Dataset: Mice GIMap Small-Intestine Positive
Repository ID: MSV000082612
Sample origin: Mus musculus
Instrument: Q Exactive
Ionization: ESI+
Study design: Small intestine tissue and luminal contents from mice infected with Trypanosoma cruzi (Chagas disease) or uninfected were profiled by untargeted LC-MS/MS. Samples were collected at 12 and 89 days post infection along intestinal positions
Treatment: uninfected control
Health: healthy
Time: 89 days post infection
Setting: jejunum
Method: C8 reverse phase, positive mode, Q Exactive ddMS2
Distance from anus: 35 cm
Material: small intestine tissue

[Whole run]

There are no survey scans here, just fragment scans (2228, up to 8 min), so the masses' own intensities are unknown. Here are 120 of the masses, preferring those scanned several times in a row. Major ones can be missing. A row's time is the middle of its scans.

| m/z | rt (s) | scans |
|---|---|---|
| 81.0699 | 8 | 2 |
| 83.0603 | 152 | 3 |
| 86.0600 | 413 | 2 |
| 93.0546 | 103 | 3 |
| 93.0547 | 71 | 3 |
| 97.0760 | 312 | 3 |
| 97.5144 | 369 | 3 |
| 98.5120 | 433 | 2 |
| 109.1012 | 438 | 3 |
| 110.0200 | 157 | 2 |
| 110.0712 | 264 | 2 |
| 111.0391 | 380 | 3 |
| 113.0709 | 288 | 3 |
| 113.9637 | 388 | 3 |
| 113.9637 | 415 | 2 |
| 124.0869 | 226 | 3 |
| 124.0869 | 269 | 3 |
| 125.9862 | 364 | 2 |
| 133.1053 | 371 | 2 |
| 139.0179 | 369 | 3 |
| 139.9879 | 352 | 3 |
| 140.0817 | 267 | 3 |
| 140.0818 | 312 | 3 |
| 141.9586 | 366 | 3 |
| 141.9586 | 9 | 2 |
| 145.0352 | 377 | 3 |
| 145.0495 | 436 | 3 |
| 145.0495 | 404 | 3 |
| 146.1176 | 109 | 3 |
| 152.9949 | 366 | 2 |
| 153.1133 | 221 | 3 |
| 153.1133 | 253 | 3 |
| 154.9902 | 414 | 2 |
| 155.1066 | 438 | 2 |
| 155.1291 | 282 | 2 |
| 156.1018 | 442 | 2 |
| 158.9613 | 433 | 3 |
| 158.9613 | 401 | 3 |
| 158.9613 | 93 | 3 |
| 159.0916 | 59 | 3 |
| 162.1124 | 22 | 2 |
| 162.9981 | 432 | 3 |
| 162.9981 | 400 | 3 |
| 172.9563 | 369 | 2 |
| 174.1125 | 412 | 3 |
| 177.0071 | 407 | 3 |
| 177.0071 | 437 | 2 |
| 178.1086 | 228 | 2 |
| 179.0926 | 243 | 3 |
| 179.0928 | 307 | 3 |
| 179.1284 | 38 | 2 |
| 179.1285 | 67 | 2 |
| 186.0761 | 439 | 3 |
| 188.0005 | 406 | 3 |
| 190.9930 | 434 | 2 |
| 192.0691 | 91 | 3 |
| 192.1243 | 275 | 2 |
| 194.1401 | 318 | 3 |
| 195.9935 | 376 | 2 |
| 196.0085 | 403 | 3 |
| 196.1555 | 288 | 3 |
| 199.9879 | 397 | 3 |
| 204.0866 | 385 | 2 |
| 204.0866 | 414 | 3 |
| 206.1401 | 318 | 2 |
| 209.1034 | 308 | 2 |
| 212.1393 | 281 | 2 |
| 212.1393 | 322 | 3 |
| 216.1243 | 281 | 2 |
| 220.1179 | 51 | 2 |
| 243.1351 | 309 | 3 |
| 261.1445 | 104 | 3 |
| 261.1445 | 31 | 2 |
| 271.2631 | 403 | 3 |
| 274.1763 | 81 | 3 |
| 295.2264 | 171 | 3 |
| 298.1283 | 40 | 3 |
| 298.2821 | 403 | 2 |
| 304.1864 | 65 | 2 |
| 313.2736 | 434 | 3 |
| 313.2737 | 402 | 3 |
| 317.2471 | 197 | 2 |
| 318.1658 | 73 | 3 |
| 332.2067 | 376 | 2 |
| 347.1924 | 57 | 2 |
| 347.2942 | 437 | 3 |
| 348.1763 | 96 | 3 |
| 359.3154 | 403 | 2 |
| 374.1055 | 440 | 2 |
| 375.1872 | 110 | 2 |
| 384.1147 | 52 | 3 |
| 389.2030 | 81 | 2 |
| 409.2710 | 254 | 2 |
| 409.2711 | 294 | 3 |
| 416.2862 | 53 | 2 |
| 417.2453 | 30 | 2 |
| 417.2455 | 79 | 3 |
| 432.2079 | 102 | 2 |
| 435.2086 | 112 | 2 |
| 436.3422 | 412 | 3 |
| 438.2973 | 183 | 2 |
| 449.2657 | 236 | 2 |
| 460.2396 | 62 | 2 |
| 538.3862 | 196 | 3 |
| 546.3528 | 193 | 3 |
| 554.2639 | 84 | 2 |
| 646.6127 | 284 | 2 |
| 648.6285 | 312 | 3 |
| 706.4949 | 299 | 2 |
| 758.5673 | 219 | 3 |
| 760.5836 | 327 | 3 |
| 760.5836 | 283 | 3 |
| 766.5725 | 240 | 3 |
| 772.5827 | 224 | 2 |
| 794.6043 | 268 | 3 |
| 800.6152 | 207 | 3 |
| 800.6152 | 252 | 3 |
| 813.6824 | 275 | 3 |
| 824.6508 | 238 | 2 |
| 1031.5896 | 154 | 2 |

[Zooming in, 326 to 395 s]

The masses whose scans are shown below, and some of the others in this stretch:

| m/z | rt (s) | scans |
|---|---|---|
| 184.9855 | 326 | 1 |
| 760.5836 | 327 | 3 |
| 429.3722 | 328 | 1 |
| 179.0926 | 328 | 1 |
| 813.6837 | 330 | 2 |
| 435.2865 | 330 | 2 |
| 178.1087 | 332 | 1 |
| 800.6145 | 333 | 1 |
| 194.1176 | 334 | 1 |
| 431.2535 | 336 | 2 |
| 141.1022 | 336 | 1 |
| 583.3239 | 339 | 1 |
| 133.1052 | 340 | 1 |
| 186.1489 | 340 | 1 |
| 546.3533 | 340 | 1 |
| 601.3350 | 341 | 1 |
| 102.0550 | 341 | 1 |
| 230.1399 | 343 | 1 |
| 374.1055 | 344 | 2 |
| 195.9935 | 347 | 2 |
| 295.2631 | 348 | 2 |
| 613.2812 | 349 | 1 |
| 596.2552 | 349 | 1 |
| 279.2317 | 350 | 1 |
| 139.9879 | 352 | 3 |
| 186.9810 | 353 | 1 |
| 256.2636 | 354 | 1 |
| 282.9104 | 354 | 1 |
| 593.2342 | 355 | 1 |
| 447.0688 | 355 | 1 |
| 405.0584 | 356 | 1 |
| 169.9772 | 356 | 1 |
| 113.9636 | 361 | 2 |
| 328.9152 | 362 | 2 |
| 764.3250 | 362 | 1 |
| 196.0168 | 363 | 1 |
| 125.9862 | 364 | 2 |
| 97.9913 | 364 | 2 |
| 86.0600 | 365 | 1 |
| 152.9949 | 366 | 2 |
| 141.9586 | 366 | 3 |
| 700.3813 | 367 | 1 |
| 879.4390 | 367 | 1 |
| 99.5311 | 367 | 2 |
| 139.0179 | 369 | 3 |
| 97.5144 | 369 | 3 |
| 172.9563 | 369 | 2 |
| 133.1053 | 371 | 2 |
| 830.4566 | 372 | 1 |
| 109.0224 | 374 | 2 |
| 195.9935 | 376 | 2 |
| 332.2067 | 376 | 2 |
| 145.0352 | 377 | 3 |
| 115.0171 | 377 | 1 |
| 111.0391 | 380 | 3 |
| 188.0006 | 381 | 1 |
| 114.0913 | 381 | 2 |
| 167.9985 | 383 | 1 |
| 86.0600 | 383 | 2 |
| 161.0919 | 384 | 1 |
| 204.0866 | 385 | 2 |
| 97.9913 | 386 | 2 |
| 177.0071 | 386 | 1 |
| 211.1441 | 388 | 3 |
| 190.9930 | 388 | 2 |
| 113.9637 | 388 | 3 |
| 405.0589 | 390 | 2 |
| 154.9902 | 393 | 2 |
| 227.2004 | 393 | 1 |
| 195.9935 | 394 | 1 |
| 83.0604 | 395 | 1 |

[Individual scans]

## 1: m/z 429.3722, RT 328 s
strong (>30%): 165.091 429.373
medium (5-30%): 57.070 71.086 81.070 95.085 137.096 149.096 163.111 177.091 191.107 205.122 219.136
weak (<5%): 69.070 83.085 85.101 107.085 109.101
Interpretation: Fragment formulas: 165.091 C10H13O2+, 163.111 C11H15O+, 149.096 C10H13O+. Ion formula C29H49O2+; adduct and structure open. (p = 0.98)

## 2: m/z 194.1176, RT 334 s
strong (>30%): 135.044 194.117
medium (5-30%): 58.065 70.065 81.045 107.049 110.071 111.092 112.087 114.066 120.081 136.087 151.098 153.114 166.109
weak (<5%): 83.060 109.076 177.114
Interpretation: C11H16NO2+; most likely C11H15NO2 as [M+H]+. No structure assigned. (p = 0.91)

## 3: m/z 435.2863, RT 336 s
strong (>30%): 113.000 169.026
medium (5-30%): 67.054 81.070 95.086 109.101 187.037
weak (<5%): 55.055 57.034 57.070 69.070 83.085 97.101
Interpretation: Assigned product ions: 169.026 C4H10O5P+, 113.000 CH6O4P+, 95.086 C7H11+, 81.070 C6H9+. C22H44O6P+; most likely C22H43O6P as [M+H]+. No structure assigned. (p = 0.98).
Structure candidates for C22H43O6P [M+H]+, most likely first: CCCCCCCCC=CCCCCCCC=COCC(O)COP(=O)(O)OC (in silico): 0.15; not listed: 0.85

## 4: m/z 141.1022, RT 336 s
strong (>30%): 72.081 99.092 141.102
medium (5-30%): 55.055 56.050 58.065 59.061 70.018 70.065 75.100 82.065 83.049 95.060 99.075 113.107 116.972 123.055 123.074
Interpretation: Assigned product ions: 99.092 C5H11N2+, 95.060 C5H7N2+, 82.065 C5H8N+, 72.081 C4H10N+, 70.065 C4H8N+, 59.061 C2H7N2+. Ion formula C7H13N2O+; adduct and structure open. (p = 0.96).
Structure candidates for C7H12N2O [M+H]+, most likely first: 1-[(4R)-4,5-dimethyl-3,4-dihydropyrazol-2-yl]ethanone, CC(=O)N1CC(C)C(C)=N1: 0.10; 1-(3,5-dimethyl-3,4-dihydropyrazol-2-yl)ethanone, CC(=O)N1N=C(C)CC1C: 0.06; not listed: 0.84

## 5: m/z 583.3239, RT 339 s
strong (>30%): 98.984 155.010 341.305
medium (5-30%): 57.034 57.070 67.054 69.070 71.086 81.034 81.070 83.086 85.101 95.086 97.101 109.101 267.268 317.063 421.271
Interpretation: Peaks explained: 341.305 C21H41O3+, 155.010 C3H8O5P+, 98.984 H4O4P+, 57.070 C4H9+. A weak lead: LPI 18:0, C27H53O12P, [M+H-H2O]+. (p = 0.51)

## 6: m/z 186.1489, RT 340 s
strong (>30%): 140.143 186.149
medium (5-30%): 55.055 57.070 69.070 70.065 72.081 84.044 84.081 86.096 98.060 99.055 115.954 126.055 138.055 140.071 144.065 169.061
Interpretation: Assigned product ions: 140.143 C9H18N+, 84.081 C5H10N+, 84.044 C4H6NO+, 72.081 C4H10N+. C10H20NO2+; most likely C10H19NO2 as [M+H]+. No structure assigned. (p = 0.79).
Structure candidates for C10H19NO2 [M+H]+, most likely first: 3-methyl-2-(pent-4-enylamino)butanoic acid, C=CCCCNC(C(=O)O)C(C)C: 0.06; 2-(cyclopentylamino)-3-methylbutanoic acid, CC(C)C(NC1CCCC1)C(=O)O: 0.05; 3-methyl-2-(3-methylbut-2-enylamino)butanoic acid, CC(C)=CCNC(C(=O)O)C(C)C: 0.04; not listed: 0.85

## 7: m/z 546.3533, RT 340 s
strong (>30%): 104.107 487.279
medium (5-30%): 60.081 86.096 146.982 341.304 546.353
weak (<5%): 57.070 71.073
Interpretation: Peaks explained: 487.279 C23H45NaO7P+, 104.107 C5H14NO+, 86.096 C5H12N+. C26H54NNaO7P+; most likely C26H54NO7P as [M+Na]+. No structure assigned. (p = 0.99) Likely class: Glycerophospholipids.

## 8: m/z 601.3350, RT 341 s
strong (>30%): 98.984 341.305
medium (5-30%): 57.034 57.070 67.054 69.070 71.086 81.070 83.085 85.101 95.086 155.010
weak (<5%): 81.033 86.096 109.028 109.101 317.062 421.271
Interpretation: Elutes with scan 5, and the two masses fit one molecule, C27H53O12P, as [M+H-H2O]+ there and [M+H]+ here. Lipid LPI 18:0 (C27H53O12P, [M+H]+); chains and positions are not fixed. (p = 0.95)

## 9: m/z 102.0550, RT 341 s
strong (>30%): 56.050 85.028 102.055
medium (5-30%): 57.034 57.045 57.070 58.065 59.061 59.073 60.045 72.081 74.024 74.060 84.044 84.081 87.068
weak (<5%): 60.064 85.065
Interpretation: Peaks explained: 85.028 C4H5O2+, 84.044 C4H6NO+, 60.045 C2H6NO+, 56.050 C3H6N+. Ion formula C4H8NO2+; adduct and structure open. (p = 1.00).
Structure candidates, most likely first: Homoserine lactone, NC1CCOC1=O as [M+H]+: 0.12; 2-aminobut-3-enoic acid, C=CC(N)C(=O)O as [M+H]+: 0.06; 4-aminooxolan-2-one, NC1COC(=O)C1 as [M+H]+: 0.05; .gamma.-Amino-.beta.-hydroxybutyric acid, NCC(O)CC(=O)O as [M+H-H2O]+: 0.05; 5-aminooxolan-2-one, NC1CCC(=O)O1 as [M+H]+: 0.04; not listed: 0.68

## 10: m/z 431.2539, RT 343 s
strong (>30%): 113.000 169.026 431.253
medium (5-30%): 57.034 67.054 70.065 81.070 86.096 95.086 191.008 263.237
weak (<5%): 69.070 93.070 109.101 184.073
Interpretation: Tentative composition C20H41NaO6P+. A better scan would help confirm this. (p = 0.73).
Structure candidates for C20H41O6P [M+Na]+, most likely first: CCCCCCCCCCCCCCCC1OCC(COP(=O)(O)OC)O1 (in silico): 0.11; not listed: 0.89

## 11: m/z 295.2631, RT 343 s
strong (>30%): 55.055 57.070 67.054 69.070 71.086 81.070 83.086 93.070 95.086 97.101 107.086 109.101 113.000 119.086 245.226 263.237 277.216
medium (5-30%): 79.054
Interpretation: Fragments: 81.070 C6H9+, 69.070 C5H9+. Ion formula C19H35O2+; adduct and structure open. (p = 1.00)

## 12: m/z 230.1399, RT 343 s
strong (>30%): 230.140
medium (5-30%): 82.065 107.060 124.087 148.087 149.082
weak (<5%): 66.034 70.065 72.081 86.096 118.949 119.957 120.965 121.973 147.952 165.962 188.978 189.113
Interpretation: Fragment formulas: 148.087 C8H10N3+, 124.087 C6H10N3+, 107.060 C6H7N2+. Ion formula C12H16N5+; adduct and structure open. (p = 0.91) Likely class: Diazines.

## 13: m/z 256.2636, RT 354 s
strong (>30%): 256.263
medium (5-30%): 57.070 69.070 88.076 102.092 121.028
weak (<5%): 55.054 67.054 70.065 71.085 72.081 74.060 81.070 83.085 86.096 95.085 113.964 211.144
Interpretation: Assigned product ions: 102.092 C5H12NO+, 88.076 C4H10NO+, 71.085 C5H11+, 69.070 C5H9+, 57.070 C4H9+, 55.054 C4H7+. Likely Palmitamide, CCCCCCCCCCCCCCCC(N)=O or a close isomer (C16H33NO, [M+H]+). (p = 0.70). Likely class: Fatty Acyls.
Structure candidates for C16H33NO [M+H]+, most likely first: Palmitamide, CCCCCCCCCCCCCCCC(N)=O: 0.36; not listed: 0.64

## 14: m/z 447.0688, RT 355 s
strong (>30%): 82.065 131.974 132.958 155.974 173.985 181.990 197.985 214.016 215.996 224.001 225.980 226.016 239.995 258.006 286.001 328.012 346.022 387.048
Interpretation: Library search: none. Formula: undetermined. Losses from the precursor: C2H4O2 to 387.048. Fragments with one fitting formula: 82.065 C5H8N+.

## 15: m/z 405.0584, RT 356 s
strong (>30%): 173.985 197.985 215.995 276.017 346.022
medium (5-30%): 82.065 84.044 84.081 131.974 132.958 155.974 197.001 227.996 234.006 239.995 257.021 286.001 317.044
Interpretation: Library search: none. Tentative formulas, best first: C14H20Cl2N2NaO6+ 0.08. Losses from the precursor: C5H7NO3 to 276.017. Fragments with one fitting formula: 84.081 C5H10N+, 84.044 C4H6NO+, 82.065 C5H8N+.

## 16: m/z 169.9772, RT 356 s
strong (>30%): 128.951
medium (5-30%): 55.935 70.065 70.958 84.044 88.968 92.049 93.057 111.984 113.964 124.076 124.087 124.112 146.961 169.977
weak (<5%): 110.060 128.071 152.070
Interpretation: Probably not a sample metabolite as such: iron adduct ion, FeC4H6N2O2+. (p = 0.97)

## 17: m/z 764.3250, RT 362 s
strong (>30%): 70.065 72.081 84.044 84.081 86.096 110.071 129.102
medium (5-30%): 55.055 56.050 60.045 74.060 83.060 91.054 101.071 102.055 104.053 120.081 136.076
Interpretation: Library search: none. Formula: undetermined. Fragments with one fitting formula: 129.102 C6H13N2O+, 86.096 C5H12N+, 84.081 C5H10N+, 84.044 C4H6NO+, 70.065 C4H8N+. Possible markers: 86.096 (leucine or isoleucine immonium), 84.081 (lysine or pipecolate immonium), 84.044 (glutamate or glutamine fragment).

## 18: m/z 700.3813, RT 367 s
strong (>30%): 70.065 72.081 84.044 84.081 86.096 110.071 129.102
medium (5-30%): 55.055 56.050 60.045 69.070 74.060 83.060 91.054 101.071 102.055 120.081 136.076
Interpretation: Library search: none. Formula: undetermined. Fragments with one fitting formula: 110.071 C5H8N3+, 86.096 C5H12N+, 84.081 C5H10N+, 84.044 C4H6NO+, 70.065 C4H8N+. Possible markers: 110.071 (histidine immonium), 86.096 (leucine or isoleucine immonium), 84.081 (lysine or pipecolate immonium).

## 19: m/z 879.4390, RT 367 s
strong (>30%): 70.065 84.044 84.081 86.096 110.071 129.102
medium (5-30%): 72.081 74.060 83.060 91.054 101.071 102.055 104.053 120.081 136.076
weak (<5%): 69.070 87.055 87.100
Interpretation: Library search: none. Formula: undetermined. Fragments with one fitting formula: 129.102 C6H13N2O+, 110.071 C5H8N3+, 86.096 C5H12N+, 84.081 C5H10N+, 70.065 C4H8N+. Possible markers: 110.071 (histidine immonium), 86.096 (leucine or isoleucine immonium), 84.081 (lysine or pipecolate immonium).

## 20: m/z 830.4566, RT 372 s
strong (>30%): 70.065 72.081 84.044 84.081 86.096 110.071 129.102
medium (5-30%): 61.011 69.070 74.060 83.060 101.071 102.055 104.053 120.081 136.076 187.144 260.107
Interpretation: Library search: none. Formula: undetermined. Fragments with one fitting formula: 129.102 C6H13N2O+, 86.096 C5H12N+, 84.081 C5H10N+, 84.044 C4H6NO+, 70.065 C4H8N+. Possible markers: 86.096 (leucine or isoleucine immonium), 84.081 (lysine or pipecolate immonium), 84.044 (glutamate or glutamine fragment).

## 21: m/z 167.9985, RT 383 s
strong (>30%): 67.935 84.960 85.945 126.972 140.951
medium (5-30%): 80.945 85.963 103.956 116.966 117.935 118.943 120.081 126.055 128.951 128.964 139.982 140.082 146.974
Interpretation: Reads as inorganic or metal-containing ion. (p = 0.80)

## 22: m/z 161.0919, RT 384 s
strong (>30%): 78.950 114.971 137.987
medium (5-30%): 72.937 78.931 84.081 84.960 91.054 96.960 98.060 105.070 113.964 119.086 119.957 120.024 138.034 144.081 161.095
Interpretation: Ion formula C6H13N2O3+; adduct and structure open. This ion alone may not settle the call. Much of the strong signal is not assigned to this ion.

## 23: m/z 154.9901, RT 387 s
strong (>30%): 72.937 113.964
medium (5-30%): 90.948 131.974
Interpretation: Reads as inorganic or metal-containing ion. (p = 0.80)

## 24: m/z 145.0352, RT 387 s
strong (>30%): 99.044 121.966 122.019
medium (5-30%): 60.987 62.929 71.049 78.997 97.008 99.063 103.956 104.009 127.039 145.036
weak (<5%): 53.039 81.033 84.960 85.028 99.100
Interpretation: Reads as inorganic or metal-containing ion. A better scan would help confirm this. (p = 0.78)

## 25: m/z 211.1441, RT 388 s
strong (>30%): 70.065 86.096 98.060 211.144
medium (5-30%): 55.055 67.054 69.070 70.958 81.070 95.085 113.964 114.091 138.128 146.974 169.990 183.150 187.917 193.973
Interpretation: Peaks explained: 98.060 C5H8NO+, 86.096 C5H12N+, 70.065 C4H8N+. Likely Cyclo(proline-leucine), CC(C)CC1NC(=O)C2CCCN2C1=O or a close isomer (C11H18N2O2, [M+H]+). (p = 0.85). Likely class: Carboxylic acids and derivatives.
Structure candidates for C11H18N2O2 [M+H]+, most likely first: Cyclo(proline-leucine), CC(C)CC1NC(=O)C2CCCN2C1=O: 0.40; not listed: 0.60

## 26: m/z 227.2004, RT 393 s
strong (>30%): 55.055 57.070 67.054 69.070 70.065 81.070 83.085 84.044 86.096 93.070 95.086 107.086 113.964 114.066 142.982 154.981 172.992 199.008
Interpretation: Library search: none. Formula: undetermined. Fragments with one fitting formula: 95.086 C7H11+, 81.070 C6H9+, 69.070 C5H9+, 67.054 C5H7+, 55.055 C4H7+.

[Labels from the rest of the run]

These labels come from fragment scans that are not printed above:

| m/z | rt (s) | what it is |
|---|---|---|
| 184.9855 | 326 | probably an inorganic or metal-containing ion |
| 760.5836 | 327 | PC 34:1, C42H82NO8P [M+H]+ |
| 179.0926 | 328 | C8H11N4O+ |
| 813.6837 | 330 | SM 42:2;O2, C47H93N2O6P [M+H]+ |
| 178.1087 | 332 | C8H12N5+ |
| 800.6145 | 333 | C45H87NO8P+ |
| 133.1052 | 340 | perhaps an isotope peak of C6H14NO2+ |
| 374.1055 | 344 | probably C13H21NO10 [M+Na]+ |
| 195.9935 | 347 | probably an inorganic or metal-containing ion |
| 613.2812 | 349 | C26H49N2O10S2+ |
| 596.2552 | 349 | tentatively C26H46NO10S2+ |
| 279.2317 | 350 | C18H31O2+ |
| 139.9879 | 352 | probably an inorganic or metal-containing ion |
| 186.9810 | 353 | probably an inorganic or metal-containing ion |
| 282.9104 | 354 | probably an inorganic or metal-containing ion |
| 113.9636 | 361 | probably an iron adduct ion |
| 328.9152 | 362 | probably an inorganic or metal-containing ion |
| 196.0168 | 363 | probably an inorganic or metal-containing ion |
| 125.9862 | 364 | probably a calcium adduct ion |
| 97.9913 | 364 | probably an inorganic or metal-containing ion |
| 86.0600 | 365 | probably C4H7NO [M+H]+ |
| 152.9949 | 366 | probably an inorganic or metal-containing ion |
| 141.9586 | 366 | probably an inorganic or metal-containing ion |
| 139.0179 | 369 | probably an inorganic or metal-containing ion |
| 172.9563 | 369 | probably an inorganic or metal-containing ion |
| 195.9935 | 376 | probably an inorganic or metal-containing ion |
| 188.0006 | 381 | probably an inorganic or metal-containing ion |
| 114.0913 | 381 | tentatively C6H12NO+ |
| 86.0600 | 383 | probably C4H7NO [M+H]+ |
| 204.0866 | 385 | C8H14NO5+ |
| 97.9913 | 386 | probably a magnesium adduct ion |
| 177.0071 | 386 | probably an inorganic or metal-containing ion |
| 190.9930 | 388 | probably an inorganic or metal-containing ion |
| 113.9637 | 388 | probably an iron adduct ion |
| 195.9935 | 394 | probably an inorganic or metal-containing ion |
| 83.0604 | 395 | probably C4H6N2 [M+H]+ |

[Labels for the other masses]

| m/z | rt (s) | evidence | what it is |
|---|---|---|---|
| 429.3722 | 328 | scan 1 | C29H49O2+ |
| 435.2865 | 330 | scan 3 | probably C22H43O6P [M+H]+ |
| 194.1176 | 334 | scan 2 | probably C11H15NO2 [M+H]+ |
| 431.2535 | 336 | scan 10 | tentatively C20H41NaO6P+ |
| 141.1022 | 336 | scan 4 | C7H13N2O+ |
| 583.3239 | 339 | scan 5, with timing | probably [M+H-H2O]+ of the molecule that gives 601.3350 (LPI 18:0) |
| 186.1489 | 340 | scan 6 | probably C10H19NO2 [M+H]+ |
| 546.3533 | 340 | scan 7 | probably C26H54NO7P [M+Na]+ |
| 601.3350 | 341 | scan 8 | LPI 18:0, C27H53O12P [M+H]+ |
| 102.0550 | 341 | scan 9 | C4H8NO2+ |
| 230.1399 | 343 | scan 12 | C12H16N5+ |
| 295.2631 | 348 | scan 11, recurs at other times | C19H35O2+ (perhaps background, or a peak's tail) |
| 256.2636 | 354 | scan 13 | likely Palmitamide or an isomer, C16H33NO [M+H]+, usually a lab contaminant |
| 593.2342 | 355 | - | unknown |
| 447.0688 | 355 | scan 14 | unknown |
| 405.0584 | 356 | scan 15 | unknown |
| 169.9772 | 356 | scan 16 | probably an iron adduct ion |
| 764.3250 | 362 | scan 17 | unknown |
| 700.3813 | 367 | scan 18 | unknown |
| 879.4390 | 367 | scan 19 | unknown |
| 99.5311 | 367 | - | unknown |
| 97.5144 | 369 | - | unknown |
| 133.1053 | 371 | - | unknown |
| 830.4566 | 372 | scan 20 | unknown |
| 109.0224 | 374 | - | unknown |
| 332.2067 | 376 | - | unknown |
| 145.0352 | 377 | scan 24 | probably an inorganic or metal-containing ion |
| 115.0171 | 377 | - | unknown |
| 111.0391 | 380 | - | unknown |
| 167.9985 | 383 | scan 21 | probably an inorganic or metal-containing ion |
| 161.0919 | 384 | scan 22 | probably C6H13N2O3+ (the spectrum may be mixed) |
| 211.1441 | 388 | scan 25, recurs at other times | likely Cyclo(proline-leucine) or an isomer, C11H18N2O2 [M+H]+ (perhaps background, or a peak's tail) |
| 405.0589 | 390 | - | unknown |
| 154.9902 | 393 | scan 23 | probably an inorganic or metal-containing ion |
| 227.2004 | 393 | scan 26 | unknown |

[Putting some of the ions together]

- At 341 s, 2 masses probably come from one molecule, LPI 18:0 (C27H53O12P): 601.3350 [M+H]+ and 583.3239 [M+H-H2O]+.